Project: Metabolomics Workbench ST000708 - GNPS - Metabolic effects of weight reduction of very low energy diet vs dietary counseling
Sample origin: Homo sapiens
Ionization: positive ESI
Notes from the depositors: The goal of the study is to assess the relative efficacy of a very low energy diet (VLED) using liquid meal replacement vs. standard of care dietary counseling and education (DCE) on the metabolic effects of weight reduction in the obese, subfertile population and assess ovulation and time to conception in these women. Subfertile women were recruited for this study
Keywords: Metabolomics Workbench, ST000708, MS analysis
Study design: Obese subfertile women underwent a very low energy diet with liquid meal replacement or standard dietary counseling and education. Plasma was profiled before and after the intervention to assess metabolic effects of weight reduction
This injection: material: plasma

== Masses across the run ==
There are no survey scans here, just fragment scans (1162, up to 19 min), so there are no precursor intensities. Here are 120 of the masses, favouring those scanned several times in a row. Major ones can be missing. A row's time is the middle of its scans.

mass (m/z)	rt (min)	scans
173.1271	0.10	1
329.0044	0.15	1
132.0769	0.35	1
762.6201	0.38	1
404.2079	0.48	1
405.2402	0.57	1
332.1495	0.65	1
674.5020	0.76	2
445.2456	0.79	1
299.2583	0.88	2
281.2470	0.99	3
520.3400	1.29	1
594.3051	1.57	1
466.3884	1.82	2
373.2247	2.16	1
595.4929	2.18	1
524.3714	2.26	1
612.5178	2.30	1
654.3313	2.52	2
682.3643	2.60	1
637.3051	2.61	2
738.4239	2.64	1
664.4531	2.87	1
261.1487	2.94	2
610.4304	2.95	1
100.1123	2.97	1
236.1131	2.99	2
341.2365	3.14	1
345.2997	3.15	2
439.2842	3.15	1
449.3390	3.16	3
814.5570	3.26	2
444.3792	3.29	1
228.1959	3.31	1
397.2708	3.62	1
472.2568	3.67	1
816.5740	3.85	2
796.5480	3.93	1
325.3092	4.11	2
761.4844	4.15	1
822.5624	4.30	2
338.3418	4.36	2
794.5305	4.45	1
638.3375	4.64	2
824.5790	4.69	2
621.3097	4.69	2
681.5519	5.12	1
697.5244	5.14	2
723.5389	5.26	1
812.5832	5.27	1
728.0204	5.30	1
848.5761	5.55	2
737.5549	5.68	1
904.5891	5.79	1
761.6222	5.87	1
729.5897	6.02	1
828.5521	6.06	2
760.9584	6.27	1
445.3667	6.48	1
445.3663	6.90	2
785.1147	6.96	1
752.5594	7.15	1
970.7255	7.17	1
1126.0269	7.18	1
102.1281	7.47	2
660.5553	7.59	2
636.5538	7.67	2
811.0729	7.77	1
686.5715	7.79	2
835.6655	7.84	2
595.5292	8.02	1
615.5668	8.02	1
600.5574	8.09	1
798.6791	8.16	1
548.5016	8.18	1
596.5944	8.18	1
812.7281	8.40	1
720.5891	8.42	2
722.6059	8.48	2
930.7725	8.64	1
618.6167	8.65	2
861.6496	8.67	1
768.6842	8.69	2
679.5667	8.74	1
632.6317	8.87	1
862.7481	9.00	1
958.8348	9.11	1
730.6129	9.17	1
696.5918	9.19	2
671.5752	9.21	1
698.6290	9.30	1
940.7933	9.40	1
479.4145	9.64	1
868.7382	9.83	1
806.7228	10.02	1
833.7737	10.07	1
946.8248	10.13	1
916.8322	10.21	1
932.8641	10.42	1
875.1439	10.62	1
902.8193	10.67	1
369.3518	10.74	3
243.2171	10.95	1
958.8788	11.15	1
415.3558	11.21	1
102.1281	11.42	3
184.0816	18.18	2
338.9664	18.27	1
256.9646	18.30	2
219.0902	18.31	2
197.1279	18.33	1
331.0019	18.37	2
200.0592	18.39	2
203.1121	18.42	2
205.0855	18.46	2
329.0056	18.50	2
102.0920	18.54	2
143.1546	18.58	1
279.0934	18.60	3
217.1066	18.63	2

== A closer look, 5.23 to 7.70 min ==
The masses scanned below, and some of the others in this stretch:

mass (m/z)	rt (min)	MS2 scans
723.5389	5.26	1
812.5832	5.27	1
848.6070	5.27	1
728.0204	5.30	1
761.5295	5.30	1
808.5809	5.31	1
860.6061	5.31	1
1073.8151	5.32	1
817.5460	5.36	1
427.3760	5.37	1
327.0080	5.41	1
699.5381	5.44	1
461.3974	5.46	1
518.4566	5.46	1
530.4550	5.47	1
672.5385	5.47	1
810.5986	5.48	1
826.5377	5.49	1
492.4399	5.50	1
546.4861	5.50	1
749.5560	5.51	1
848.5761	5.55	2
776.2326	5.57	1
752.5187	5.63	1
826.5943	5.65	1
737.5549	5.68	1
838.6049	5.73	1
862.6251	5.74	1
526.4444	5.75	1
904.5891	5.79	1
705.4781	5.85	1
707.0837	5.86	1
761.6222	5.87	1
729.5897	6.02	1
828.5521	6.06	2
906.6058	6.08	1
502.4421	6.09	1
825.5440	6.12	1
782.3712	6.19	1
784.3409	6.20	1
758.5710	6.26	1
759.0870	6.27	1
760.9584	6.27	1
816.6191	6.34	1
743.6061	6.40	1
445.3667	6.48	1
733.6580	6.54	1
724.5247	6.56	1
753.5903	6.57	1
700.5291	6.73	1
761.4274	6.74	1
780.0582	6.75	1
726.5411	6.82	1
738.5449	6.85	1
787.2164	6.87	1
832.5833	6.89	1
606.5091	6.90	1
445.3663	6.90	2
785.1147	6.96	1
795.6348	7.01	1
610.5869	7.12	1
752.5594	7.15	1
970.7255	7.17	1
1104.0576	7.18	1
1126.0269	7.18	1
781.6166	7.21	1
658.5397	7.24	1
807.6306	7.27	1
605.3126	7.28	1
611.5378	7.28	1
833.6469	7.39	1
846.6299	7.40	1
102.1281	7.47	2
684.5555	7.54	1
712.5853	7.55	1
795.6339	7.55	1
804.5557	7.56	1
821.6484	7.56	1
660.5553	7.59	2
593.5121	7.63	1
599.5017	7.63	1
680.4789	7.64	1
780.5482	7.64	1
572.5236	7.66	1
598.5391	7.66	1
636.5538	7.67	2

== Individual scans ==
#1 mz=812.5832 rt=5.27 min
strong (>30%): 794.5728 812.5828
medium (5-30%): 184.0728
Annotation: Ion C45H83NO9P+, likely [M+H]+ of C45H82NO9P; structure open.
Annotated peaks: 184.0728 C5H15NO4P+; 794.5728 C45H81NO8P+; 812.5828 C45H83NO9P+ (precursor)

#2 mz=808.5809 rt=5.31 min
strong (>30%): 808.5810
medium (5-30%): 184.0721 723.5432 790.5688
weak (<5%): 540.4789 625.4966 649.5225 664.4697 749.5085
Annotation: Tentatively the lipid PC 38:5 (C46H82NO8P, [M+H]+). This scan alone may not settle the call.
Annotated peaks: 184.0721 C5H15NO4P+; 540.4789 C36H62NO2+; 649.5225 C43H69O4+; 664.4697 C38H67NO6P+; 749.5085 C43H74O8P+; 790.5688 C46H81NO7P+; 808.5810 C46H83NO8P+ (precursor)

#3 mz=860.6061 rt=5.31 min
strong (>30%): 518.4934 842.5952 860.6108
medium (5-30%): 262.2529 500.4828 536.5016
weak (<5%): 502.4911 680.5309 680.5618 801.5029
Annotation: Tentatively the lipid Hex2Cer 34:2;O2 (C46H85NO13, [M+H]+).
Annotated peaks: 262.2529 C18H32N+; 500.4828 C34H62NO+; 518.4934 C34H64NO2+; 536.5016 C34H66NO3+; 680.5309 C36H74NO10+; 680.5618 C44H74NO4+; 842.5952 C46H84NO12+; 860.6108 C46H86NO13+ (precursor)

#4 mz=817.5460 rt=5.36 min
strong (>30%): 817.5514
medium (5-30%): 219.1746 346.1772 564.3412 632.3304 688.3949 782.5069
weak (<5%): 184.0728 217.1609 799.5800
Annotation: Ion C48H73N4O7+, likely [M+NH4]+ of C48H69N3O7; structure open. Likely class: Benzene and substituted derivatives.
Annotated peaks: 219.1746 C15H23O+; 346.1772 C18H24N3O4+; 564.3412 C33H46N3O5+; 632.3304 C36H46N3O7+; 688.3949 C40H54N3O7+; 782.5069 C48H68N3O6+; 817.5514 C48H73N4O7+ (precursor)
Structure candidates for C48H69N3O7 [M+NH4]+, most likely first: CC(C)(C)c1cc(Cn2c(=O)n(Cc3cc(C(C)(C)C)c(O)c(C(C)(C)C)c3)c(=O)n(C(O)c3cc(C(C)(C)C)c(O)c(C(C)(C)C)c3)c2=O)cc(C(C)(C)C)c1O (in silico), p=0.12; CC(C)(C)c1cc(Cn2c(=O)n(Cc3cc(C(C)(C)C)c(O)c(C(C)(C)C)c3)c(=O)n(Cc3cc(C(C)(C)C)c(O)c(C(C)(C)CO)c3)c2=O)cc(C(C)(C)C)c1O (in silico), p=0.04; none of these, p=0.84

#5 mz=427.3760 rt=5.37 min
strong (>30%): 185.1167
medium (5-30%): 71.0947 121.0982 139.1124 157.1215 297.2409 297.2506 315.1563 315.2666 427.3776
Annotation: Ion C26H51O4+, likely [M+H]+ of C26H50O4; structure open. Likely class: Fatty Acyls. This scan alone may not settle the call.
Annotated peaks: 139.1124 C9H15O+; 157.1215 C9H17O2+; 185.1167 C10H17O3+; 297.2409 C18H33O3+; 427.3776 C26H51O4+ (precursor)

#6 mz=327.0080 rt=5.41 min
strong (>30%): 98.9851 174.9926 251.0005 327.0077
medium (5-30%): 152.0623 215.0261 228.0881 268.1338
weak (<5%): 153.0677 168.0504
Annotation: Ion C9H19Cl3O4P+, likely [M+H]+ of C9H18Cl3O4P; structure open.

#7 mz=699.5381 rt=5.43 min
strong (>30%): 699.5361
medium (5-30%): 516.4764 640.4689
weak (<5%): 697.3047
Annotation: Ion C37H77N2NaO6P+, likely [M+Na]+ of C37H77N2O6P; structure open.
Annotated peaks: 640.4689 C34H68NNaO6P+; 699.5361 C37H77N2NaO6P+ (precursor)

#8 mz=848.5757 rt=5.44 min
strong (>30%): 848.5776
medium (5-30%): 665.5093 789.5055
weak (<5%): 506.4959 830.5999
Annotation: Ion C46H84NNaO9P+, likely [M+Na]+ of C46H84NO9P; structure open.
Annotated peaks: 789.5055 C43H75NaO9P+; 848.5776 C46H84NNaO9P+ (precursor)

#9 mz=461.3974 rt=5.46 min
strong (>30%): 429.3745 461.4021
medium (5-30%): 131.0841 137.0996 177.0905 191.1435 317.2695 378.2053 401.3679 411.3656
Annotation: Ion formula probably C30H53O3+.
Annotated peaks: 177.0905 C11H13O2+; 191.1435 C13H19O+; 429.3745 C29H49O2+; 461.4021 C30H53O3+ (precursor)
Structure candidates for C30H52O3 [M+H]+, most likely first: COC1Cc2c(C)c(O)c(C)c(C)c2OC1(C)CCCC(C)CCCC(C)CCCC(C)C, p=0.16; Schleicherastatin 1, CCC(CC(O)C(C)C1CCC2C3C(OC)C=C4CC(O)CCC4(C)C3CCC12C)C(C)C, p=0.11; COCc1c(C)c(C)c(O)c2c1OC(C)(CCCC(C)CCCC(C)CCCC(C)C)CC2, p=0.07; none of these, p=0.66

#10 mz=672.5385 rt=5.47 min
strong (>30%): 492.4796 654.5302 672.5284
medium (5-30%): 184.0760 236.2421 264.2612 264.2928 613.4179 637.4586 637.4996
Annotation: Neutral losses: H2O to 654.5302, H2O + NH3 to 637.4996. Tentative formulas, best first: C38H74NO8+, score 0.93. The first would be C38H73NO8 as [M+H]+. Under C38H74NO8+: fragments: 654.5302 C38H72NO7+, 637.4996 C38H69O7+, 492.4796 C32H62NO2+, 184.0760 C12H10NO+. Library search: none.

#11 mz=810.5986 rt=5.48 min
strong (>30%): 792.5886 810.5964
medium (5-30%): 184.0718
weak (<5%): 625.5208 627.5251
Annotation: Probably PC 38:4, C46H84NO8P, as [M+H]+. This scan alone may not settle the call.
Annotated peaks: 792.5886 C46H83NO7P+; 810.5964 C46H85NO8P+ (precursor)

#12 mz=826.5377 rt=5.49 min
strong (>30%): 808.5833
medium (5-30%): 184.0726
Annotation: Composition C46H78NNaO8P+; not identified further. This scan alone may not settle the call.

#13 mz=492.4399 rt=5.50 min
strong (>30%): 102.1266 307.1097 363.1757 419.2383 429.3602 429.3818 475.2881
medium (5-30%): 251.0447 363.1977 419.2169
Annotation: Ion formula probably C31H58NO3+. This scan alone may not settle the call. Much of the strong signal is not assigned to this ion.

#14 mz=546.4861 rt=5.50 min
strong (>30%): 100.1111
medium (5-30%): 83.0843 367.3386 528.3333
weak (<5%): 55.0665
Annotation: Tentative formulas, best first: C35H64NO3+, score 0.54. The first would be C35H63NO3 as [M+H]+. Under C35H64NO3+: peaks explained: 100.1111 C6H14N+, 83.0843 C6H11+. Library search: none.

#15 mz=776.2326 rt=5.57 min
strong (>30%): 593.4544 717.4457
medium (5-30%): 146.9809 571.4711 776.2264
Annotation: Likely siloxane background ion. This scan alone may not settle the call.

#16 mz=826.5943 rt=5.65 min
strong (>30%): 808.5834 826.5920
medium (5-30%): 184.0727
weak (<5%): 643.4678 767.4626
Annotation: Tentatively the lipid PC 38:4;O (C46H84NO9P, [M+H]+). This scan alone may not settle the call.
Annotated peaks: 184.0727 C5H15NO4P+; 643.4678 C36H68O7P+; 808.5834 C46H83NO8P+; 826.5920 C46H85NO9P+ (precursor)

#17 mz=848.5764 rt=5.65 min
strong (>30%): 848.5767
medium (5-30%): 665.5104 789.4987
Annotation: Probably PC 38:4;O, C46H84NO9P, as [M+Na]+.
Annotated peaks: 789.4987 C43H75NaO9P+; 848.5767 C46H84NNaO9P+ (precursor)

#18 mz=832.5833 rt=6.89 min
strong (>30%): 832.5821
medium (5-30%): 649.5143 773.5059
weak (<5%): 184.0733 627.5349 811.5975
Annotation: Ion C46H84NNaO8P+, likely [M+Na]+ of C46H84NO8P; structure open.
Annotated peaks: 773.5059 C43H75NaO8P+; 832.5821 C46H84NNaO8P+ (precursor)

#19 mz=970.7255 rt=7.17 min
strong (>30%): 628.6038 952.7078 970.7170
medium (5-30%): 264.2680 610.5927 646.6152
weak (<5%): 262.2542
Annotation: Ion C54H100NO13+, likely [M+H]+ of C54H99NO13; structure open.
Annotated peaks: 262.2542 C18H32N+; 264.2680 C18H34N+; 610.5927 C42H76NO+; 628.6038 C42H78NO2+; 646.6152 C42H80NO3+; 952.7078 C54H98NO12+; 970.7170 C54H100NO13+ (precursor)

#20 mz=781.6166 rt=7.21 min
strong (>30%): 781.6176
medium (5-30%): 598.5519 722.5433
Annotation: Ion C43H87N2NaO6P+, likely [M+Na]+ of C43H87N2O6P; structure open.
Annotated peaks: 722.5433 C40H78NNaO6P+; 781.6176 C43H87N2NaO6P+ (precursor)

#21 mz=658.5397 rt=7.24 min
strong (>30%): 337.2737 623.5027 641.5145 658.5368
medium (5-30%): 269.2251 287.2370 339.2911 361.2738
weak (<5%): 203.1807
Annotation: [M+NH4]+ of DG 18:2_20:4, C41H68O5 (rule-based lipid annotation).
Annotated peaks: 203.1807 C15H23+; 269.2251 C20H29+; 287.2370 C20H31O+; 337.2737 C21H37O3+; 339.2911 C21H39O3+; 361.2738 C23H37O3+; 623.5027 C41H67O4+; 641.5145 C41H69O5+; 658.5368 C41H72NO5+ (precursor)

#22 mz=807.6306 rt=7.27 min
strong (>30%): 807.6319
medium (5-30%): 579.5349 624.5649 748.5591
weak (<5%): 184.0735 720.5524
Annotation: Lipid SM 40:2;O2 (C45H89N2O6P, [M+Na]+); chains and positions are not fixed.
Annotated peaks: 748.5591 C42H80NNaO6P+; 807.6319 C45H89N2NaO6P+ (precursor)

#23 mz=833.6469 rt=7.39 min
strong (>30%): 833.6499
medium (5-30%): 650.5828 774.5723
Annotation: Lipid SM 42:3;O2 (C47H91N2O6P, [M+Na]+); chains and positions are not fixed.
Annotated peaks: 774.5723 C44H82NNaO6P+; 833.6499 C47H91N2NaO6P+ (precursor)

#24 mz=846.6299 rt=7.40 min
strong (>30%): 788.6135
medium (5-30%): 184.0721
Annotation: Ion formula probably C48H90NNaO7P+. This scan alone may not settle the call.

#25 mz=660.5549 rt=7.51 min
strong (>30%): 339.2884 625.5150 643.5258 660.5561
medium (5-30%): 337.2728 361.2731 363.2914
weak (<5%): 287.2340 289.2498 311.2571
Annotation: Ion C41H74NO5+, likely [M+NH4]+ of C41H70O5; structure open.
Annotated peaks: 311.2571 C19H35O3+; 337.2728 C21H37O3+; 339.2884 C21H39O3+; 361.2731 C23H37O3+; 625.5150 C41H69O4+; 643.5258 C41H71O5+; 660.5561 C41H74NO5+ (precursor)

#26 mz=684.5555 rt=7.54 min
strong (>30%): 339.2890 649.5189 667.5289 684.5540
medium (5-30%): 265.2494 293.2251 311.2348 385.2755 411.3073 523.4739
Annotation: DG 18:1_22:6, C43H70O5, [M+NH4]+; diacylglycerol by its class-specific fragments.
Annotated peaks: 293.2251 C22H29+; 311.2348 C22H31O+; 339.2890 C21H39O3+; 385.2755 C25H37O3+; 411.3073 C24H43O5+; 523.4739 C33H63O4+; 649.5189 C43H69O4+; 667.5289 C43H71O5+; 684.5540 C43H74NO5+ (precursor)

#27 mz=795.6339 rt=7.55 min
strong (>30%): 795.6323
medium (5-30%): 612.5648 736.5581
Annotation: Ion C44H89N2NaO6P+, likely [M+Na]+ of C44H89N2O6P; structure open.
Annotated peaks: 736.5581 C41H80NNaO6P+; 795.6323 C44H89N2NaO6P+ (precursor)

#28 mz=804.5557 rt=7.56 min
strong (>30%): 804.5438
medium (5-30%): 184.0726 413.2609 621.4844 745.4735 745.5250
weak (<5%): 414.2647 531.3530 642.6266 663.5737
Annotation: Ion formula probably C46H79NO8P+.
Annotated peaks: 184.0726 C5H15NO4P+; 414.2647 C25H36NO4+; 663.5737 C45H75O3+; 804.5438 C46H79NO8P+ (precursor)

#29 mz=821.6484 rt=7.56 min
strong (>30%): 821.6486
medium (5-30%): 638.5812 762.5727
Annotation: Ion C46H91N2NaO6P+, likely [M+Na]+ of C46H91N2O6P; structure open.
Annotated peaks: 762.5727 C43H82NNaO6P+; 821.6486 C46H91N2NaO6P+ (precursor)

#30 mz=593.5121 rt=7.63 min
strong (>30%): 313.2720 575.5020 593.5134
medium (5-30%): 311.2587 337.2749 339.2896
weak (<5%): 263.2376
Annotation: Ion C37H69O5+, likely [M+H]+ of C37H68O5; structure open.
Annotated peaks: 263.2376 C18H31O+; 311.2587 C19H35O3+; 313.2720 C19H37O3+; 337.2749 C21H37O3+; 339.2896 C21H39O3+; 575.5020 C37H67O4+; 593.5134 C37H69O5+ (precursor)

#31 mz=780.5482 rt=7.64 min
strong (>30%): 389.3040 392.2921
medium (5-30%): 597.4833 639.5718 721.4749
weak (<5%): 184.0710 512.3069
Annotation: Ion C44H79NO8P+, likely [M+H]+ of C44H78NO8P; structure open.
Annotated peaks: 389.3040 C25H41O3+; 639.5718 C43H75O3+; 721.4749 C41H70O8P+

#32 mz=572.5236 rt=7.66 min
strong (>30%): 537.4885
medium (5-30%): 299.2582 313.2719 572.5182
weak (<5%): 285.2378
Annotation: Ion formula probably C34H70NO5+.
Annotated peaks: 299.2582 C18H35O3+; 313.2719 C19H37O3+; 537.4885 C34H65O4+; 572.5182 C34H70NO5+ (precursor)

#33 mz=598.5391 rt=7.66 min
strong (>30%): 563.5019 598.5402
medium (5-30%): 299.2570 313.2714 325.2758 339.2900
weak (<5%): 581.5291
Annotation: DG 15:0_18:1, C36H68O5, [M+NH4]+; diacylglycerol by its class-specific fragments.
Annotated peaks: 299.2570 C18H35O3+; 313.2714 C19H37O3+; 339.2900 C21H39O3+; 563.5019 C36H67O4+; 598.5402 C36H72NO5+ (precursor)

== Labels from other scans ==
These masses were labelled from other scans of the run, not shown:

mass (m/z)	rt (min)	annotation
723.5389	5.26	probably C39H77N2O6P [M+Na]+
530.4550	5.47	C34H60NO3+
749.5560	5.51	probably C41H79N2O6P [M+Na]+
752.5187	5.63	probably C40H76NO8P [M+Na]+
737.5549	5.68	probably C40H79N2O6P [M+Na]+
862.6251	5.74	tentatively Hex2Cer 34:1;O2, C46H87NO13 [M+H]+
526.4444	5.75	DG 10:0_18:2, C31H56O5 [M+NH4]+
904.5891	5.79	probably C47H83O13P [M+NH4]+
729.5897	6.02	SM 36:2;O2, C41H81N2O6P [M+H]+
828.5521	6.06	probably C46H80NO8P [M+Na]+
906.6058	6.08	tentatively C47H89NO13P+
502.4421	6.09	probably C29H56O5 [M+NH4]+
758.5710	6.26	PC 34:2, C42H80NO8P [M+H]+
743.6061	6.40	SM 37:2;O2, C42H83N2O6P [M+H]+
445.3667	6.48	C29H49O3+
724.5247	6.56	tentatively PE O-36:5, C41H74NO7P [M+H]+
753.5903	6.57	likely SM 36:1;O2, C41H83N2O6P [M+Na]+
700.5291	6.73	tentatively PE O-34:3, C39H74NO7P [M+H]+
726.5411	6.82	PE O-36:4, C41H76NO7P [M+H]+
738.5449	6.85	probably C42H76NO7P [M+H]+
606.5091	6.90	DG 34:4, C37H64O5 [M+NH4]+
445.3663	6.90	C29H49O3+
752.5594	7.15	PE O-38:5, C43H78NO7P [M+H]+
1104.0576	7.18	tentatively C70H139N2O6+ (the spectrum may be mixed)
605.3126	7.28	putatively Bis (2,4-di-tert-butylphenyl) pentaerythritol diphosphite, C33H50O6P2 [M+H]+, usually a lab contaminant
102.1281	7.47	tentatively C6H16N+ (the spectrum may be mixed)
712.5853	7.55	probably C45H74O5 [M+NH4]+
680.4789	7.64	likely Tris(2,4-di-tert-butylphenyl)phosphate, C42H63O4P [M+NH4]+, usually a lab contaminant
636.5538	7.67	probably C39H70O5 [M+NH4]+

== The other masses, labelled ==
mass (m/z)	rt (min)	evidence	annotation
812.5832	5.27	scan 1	probably C45H82NO9P [M+H]+
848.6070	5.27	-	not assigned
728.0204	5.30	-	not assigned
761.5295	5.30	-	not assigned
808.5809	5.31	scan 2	tentatively PC 38:5, C46H82NO8P [M+H]+
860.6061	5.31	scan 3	tentatively Hex2Cer 34:2;O2, C46H85NO13 [M+H]+
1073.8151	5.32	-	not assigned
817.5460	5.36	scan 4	probably C48H69N3O7 [M+NH4]+
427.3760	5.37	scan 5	probably C26H50O4 [M+H]+
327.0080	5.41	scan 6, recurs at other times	probably C9H18Cl3O4P [M+H]+ (perhaps background, or a peak's tail)
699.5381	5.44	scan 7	probably C37H77N2O6P [M+Na]+
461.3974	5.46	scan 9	tentatively C30H53O3+
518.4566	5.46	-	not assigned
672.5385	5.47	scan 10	not assigned
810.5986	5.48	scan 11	likely PC 38:4, C46H84NO8P [M+H]+
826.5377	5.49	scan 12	probably C46H78NNaO8P+
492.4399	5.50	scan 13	tentatively C31H58NO3+ (the spectrum may be mixed)
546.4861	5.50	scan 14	not assigned
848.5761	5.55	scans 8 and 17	likely PC 38:4;O, C46H84NO9P [M+Na]+
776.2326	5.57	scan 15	probably a siloxane background ion
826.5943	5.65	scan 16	tentatively PC 38:4;O, C46H84NO9P [M+H]+
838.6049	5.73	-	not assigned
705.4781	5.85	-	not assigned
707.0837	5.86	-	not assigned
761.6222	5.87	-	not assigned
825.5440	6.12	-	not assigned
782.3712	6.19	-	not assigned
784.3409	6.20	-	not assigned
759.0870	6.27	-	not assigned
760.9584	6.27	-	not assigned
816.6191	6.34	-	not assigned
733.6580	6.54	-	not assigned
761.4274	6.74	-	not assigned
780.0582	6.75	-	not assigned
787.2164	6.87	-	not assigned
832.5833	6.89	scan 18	probably C46H84NO8P [M+Na]+
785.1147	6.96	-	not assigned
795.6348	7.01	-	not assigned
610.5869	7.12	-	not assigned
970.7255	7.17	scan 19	probably C54H99NO13 [M+H]+
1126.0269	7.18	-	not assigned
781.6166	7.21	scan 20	probably C43H87N2O6P [M+Na]+
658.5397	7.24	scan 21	DG 18:2_20:4, C41H68O5 [M+NH4]+
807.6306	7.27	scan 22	SM 40:2;O2, C45H89N2O6P [M+Na]+
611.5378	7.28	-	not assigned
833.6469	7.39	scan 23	SM 42:3;O2, C47H91N2O6P [M+Na]+
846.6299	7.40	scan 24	tentatively C48H90NNaO7P+
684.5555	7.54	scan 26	DG 18:1_22:6, C43H70O5 [M+NH4]+
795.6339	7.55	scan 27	probably C44H89N2O6P [M+Na]+
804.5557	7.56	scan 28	tentatively C46H79NO8P+
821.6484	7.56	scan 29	probably C46H91N2O6P [M+Na]+
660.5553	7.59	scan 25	probably C41H70O5 [M+NH4]+
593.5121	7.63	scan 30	probably C37H68O5 [M+H]+
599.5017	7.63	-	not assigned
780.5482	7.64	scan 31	probably C44H78NO8P [M+H]+
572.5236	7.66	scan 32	tentatively C34H70NO5+
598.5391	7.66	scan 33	DG 15:0_18:1, C36H68O5 [M+NH4]+